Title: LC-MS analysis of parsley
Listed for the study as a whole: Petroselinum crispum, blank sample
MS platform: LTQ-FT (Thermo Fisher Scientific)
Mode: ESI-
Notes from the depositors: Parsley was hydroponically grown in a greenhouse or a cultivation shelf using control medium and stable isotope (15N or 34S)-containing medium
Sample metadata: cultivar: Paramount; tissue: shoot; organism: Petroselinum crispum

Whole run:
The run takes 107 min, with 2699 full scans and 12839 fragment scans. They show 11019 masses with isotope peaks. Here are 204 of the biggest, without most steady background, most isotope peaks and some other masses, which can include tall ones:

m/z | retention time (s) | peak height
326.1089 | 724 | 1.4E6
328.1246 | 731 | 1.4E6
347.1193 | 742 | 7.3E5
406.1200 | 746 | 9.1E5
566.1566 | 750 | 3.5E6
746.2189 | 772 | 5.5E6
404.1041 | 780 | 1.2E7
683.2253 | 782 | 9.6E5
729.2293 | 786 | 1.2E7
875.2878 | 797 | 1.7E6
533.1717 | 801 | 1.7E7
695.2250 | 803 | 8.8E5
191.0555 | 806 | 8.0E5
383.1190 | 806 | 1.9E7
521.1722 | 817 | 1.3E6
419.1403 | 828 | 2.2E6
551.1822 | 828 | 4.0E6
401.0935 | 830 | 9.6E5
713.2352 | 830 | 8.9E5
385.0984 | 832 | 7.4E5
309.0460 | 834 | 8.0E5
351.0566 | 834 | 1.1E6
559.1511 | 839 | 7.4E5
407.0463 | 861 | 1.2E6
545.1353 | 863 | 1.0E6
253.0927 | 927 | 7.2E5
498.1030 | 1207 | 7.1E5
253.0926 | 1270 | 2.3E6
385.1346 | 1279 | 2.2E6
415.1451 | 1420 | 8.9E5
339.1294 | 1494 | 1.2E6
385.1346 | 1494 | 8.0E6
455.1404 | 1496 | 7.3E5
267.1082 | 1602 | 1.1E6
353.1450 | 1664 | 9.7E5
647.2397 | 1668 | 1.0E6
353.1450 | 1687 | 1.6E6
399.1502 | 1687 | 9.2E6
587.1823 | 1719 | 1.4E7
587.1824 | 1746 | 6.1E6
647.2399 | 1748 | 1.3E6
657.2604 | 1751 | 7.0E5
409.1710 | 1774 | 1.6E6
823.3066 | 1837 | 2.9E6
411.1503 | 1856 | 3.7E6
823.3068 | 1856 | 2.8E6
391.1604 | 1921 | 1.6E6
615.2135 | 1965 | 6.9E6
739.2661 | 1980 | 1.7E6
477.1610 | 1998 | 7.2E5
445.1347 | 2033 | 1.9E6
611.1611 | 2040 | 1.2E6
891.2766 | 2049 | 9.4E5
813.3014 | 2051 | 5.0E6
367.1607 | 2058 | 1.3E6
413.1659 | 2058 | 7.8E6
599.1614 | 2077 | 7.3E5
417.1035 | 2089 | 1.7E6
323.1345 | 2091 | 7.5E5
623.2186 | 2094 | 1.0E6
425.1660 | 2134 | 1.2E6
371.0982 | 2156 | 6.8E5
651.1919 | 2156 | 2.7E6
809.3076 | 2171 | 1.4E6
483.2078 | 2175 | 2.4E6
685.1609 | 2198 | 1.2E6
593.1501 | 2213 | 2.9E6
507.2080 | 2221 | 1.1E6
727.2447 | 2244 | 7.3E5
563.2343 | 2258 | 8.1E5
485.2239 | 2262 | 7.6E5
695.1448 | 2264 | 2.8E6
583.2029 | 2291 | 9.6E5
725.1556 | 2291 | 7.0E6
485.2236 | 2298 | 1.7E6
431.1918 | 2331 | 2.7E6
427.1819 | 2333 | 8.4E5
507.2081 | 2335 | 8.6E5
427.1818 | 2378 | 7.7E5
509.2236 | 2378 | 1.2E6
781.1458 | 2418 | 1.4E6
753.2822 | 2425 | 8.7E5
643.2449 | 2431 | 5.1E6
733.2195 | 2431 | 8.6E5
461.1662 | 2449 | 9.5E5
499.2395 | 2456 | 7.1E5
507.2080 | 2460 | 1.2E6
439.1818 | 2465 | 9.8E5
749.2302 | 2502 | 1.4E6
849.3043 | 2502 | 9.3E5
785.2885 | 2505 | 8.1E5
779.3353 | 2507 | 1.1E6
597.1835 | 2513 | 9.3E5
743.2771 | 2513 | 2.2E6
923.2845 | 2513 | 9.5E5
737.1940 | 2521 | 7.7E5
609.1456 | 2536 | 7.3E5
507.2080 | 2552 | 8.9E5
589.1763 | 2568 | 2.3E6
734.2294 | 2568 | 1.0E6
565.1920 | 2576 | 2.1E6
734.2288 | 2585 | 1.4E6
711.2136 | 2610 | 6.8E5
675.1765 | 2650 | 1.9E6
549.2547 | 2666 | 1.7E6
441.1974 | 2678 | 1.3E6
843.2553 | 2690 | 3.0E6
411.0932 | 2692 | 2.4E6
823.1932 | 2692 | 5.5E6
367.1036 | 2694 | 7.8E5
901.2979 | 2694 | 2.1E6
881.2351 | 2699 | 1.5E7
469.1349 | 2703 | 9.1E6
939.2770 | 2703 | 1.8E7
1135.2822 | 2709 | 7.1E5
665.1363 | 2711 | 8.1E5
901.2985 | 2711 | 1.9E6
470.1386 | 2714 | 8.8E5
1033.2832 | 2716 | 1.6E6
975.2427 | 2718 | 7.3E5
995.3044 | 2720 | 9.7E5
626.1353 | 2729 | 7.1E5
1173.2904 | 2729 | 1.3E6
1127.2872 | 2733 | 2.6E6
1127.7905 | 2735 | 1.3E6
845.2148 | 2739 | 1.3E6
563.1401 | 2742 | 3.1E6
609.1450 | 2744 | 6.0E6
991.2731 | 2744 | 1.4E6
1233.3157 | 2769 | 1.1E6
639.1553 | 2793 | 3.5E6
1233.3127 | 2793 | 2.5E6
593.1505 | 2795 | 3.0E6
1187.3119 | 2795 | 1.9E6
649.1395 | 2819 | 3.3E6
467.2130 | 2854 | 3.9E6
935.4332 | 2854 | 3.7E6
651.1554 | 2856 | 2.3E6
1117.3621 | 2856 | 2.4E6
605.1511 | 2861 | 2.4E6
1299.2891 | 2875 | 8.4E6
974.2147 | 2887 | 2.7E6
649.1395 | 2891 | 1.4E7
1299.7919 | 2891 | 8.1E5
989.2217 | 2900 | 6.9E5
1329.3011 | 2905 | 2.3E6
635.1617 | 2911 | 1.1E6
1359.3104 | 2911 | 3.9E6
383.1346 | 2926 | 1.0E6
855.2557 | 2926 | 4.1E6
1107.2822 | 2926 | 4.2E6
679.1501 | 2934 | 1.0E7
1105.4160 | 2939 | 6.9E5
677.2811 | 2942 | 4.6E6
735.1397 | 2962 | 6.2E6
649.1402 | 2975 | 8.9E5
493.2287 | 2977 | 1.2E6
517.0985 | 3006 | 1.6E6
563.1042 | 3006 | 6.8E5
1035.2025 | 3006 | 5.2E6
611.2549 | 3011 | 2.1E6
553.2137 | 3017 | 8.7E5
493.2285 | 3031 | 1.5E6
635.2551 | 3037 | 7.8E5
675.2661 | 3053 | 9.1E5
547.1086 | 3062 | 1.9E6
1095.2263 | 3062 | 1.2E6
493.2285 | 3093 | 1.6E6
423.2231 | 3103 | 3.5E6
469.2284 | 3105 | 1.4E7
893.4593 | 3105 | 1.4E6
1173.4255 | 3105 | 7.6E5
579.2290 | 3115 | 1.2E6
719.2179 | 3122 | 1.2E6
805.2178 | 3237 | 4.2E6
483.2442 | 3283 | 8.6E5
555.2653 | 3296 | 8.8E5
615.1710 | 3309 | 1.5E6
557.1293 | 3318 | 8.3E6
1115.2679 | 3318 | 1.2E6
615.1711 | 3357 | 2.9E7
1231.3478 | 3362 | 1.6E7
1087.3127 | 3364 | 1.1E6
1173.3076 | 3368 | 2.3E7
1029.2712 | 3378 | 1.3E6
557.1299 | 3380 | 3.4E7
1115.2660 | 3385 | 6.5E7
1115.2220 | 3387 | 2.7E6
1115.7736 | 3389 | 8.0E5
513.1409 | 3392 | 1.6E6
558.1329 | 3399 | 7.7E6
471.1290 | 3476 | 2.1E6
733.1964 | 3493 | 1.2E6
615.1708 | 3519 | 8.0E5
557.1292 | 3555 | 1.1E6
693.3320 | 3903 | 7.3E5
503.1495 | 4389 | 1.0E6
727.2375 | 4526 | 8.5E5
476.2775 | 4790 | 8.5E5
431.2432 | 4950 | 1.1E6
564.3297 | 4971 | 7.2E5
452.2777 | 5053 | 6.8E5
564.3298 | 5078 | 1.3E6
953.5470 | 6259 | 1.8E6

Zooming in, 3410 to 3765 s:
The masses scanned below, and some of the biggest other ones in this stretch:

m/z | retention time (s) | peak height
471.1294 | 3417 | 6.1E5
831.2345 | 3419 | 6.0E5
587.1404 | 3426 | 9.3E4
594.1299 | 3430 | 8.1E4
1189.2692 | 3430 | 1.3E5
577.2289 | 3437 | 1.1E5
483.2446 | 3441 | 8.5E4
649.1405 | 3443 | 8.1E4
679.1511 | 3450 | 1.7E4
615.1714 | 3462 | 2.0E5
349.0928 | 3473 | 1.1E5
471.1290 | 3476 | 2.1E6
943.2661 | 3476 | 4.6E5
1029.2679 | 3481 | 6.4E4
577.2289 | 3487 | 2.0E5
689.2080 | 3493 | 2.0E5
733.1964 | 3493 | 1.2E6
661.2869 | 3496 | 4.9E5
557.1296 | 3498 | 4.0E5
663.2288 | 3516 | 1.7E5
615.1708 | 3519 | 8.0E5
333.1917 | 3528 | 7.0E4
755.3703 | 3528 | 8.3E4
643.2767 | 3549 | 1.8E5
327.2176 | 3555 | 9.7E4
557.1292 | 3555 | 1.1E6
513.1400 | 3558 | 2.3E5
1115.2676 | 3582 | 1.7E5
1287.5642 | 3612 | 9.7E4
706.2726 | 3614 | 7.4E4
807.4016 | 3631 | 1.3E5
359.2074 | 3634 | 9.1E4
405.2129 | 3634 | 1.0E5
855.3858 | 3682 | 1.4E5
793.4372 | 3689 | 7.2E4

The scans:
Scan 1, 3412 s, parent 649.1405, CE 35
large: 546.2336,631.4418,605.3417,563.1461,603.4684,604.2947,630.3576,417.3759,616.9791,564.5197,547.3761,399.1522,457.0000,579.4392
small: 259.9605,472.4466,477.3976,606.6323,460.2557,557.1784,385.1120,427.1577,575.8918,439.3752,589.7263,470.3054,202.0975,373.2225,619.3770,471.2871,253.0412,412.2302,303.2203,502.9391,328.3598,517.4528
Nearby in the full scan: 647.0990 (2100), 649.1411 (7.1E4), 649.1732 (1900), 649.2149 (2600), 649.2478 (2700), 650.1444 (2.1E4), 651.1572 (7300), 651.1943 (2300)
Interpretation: Best ion formula, uncertain: C29H29O17-. Much of the strong signal is not assigned to this ion.

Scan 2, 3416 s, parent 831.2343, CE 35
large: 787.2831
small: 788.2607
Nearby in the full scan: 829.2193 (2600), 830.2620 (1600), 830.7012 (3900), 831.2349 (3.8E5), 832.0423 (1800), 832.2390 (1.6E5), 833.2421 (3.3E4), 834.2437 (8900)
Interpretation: Best ion formula, uncertain: C39H43O20-. This scan alone may not settle the call. Much of the strong signal is not assigned to this ion.

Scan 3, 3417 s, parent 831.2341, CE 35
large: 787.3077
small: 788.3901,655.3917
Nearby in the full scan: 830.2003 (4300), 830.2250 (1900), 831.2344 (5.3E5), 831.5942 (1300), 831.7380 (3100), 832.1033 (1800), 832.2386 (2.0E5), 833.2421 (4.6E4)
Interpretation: Best ion formula, uncertain: C39H43O20-. This scan alone may not settle the call. Much of the strong signal is not assigned to this ion.

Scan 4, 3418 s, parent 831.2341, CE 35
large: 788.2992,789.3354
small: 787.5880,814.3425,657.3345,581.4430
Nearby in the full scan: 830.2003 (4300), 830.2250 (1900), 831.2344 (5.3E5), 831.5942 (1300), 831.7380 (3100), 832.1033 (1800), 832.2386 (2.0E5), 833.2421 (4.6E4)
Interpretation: Best ion formula, uncertain: C39H43O20-. This scan alone may not settle the call. Much of the strong signal is not assigned to this ion.

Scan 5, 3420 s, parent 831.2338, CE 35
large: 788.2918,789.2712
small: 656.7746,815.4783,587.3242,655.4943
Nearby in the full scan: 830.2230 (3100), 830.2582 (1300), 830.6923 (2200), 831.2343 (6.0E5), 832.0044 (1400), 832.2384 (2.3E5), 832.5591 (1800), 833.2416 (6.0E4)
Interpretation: Best ion formula, uncertain: C39H43O20-. This scan alone may not settle the call. Much of the strong signal is not assigned to this ion.

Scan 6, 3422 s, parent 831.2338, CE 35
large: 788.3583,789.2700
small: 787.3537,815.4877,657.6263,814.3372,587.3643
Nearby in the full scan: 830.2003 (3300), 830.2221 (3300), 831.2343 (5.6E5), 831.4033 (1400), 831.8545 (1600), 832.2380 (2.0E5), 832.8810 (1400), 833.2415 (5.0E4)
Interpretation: Best ion formula, uncertain: C39H43O20-. This scan alone may not settle the call. Much of the strong signal is not assigned to this ion.

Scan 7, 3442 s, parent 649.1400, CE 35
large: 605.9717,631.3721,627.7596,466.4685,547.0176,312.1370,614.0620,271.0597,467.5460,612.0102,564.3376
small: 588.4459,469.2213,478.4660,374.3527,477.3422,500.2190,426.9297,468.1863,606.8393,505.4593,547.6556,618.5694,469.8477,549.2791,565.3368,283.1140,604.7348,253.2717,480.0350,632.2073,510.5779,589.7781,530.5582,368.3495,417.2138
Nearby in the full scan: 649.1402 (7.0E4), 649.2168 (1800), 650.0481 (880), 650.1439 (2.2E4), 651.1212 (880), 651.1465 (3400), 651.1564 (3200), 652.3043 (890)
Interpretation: Best ion formula, uncertain: C29H29O17-. Much of the strong signal is not assigned to this ion.

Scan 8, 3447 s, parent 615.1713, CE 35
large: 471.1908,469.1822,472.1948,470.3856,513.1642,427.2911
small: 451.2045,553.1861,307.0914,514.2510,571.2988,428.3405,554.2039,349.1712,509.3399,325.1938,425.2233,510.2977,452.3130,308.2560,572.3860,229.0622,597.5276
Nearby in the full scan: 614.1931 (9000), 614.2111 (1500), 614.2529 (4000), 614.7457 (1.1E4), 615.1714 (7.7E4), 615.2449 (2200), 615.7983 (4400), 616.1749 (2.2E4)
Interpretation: Composition C30H31O14-; not identified further. This scan alone may not settle the call. Much of the strong signal is not assigned to this ion.

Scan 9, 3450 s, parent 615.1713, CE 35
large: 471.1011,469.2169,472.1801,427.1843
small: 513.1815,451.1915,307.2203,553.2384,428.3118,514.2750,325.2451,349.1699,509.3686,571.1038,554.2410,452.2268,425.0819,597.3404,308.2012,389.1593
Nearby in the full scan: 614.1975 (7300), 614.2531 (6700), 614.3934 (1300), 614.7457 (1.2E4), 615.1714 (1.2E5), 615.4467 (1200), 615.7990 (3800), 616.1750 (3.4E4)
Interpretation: Composition C30H31O14-; not identified further. This scan alone may not settle the call. Much of the strong signal is not assigned to this ion.

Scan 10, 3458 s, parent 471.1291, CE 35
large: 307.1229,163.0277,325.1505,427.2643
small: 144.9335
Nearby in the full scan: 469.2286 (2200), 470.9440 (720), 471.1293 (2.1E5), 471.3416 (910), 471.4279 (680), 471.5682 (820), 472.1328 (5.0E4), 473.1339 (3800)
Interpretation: Ranked ion formulas (unconfirmed): C16H29N2O10P2-, score 0.22. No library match.

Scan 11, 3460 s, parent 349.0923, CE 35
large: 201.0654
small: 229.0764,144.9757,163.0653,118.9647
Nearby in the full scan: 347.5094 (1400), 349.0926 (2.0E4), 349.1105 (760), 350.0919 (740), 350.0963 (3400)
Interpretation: Best ion formula, uncertain: C17H17O8-. This scan alone may not settle the call. Much of the strong signal is not assigned to this ion.

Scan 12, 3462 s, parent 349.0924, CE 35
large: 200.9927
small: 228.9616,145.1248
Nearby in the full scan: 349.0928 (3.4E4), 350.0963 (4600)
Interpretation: Best ion formula, uncertain: C17H17O8-. This scan alone may not settle the call. Much of the strong signal is not assigned to this ion.

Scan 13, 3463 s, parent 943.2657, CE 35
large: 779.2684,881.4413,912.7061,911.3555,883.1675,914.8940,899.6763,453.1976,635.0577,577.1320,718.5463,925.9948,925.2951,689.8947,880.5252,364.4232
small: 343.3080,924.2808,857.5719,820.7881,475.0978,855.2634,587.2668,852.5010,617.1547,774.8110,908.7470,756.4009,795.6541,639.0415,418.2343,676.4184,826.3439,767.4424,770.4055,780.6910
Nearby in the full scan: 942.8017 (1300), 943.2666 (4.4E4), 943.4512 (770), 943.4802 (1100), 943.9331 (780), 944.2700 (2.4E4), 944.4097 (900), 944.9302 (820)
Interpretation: Best ion formula, uncertain: C48H47O20-. Much of the strong signal is not assigned to this ion.

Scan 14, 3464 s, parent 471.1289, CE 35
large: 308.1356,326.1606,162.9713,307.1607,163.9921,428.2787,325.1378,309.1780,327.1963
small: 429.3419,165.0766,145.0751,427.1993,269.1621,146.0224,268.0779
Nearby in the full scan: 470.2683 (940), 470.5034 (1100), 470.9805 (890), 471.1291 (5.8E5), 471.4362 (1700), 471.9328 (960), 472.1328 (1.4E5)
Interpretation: Composition C24H23O10-; not identified further. This scan alone may not settle the call. Much of the strong signal is not assigned to this ion.

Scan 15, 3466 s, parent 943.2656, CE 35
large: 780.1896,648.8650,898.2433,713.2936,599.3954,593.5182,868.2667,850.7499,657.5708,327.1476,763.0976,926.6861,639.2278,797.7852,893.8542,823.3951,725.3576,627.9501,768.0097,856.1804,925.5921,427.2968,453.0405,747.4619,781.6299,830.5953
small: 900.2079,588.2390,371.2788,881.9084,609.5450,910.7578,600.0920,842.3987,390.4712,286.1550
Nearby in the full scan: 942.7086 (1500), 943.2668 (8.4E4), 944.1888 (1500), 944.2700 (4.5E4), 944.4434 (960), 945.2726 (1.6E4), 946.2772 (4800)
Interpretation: Best ion formula, uncertain: C48H47O20-. This scan alone may not settle the call. Much of the strong signal is not assigned to this ion.

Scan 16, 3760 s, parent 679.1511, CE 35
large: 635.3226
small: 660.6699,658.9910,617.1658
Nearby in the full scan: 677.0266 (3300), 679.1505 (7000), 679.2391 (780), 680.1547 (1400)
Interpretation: Best ion formula, uncertain: C30H31O18-. This scan alone may not settle the call. Much of the strong signal is not assigned to this ion.

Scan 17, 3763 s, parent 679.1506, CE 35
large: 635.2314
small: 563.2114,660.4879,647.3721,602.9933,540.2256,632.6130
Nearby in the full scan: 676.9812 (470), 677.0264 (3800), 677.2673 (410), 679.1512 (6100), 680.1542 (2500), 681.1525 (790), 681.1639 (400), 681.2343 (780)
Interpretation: Best ion formula, uncertain: C30H31O18-. This scan alone may not settle the call. Much of the strong signal is not assigned to this ion.

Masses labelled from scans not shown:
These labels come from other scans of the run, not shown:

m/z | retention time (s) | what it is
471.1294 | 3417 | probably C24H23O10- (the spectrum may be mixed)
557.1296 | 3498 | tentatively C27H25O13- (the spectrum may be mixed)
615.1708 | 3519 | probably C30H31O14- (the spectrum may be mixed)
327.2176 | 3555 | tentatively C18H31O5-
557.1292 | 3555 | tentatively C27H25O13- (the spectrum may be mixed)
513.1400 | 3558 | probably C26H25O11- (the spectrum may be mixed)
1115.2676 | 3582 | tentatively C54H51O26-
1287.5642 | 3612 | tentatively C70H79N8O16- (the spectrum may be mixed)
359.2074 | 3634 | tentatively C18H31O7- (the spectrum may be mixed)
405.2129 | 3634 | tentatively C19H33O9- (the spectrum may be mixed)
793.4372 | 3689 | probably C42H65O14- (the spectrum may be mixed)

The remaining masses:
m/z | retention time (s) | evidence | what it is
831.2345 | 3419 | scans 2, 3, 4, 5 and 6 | tentatively C39H43O20- (the spectrum may be mixed)
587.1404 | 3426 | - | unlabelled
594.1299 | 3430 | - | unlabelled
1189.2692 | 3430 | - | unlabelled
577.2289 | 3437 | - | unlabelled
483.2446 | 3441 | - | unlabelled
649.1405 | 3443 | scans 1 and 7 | tentatively C29H29O17- (the spectrum may be mixed)
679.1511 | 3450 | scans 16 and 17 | tentatively C30H31O18- (the spectrum may be mixed)
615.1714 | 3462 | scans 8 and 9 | probably C30H31O14- (the spectrum may be mixed)
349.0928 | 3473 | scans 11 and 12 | tentatively C17H17O8- (the spectrum may be mixed)
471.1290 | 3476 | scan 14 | probably C24H23O10- (the spectrum may be mixed)
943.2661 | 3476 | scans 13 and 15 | tentatively C48H47O20- (the spectrum may be mixed)
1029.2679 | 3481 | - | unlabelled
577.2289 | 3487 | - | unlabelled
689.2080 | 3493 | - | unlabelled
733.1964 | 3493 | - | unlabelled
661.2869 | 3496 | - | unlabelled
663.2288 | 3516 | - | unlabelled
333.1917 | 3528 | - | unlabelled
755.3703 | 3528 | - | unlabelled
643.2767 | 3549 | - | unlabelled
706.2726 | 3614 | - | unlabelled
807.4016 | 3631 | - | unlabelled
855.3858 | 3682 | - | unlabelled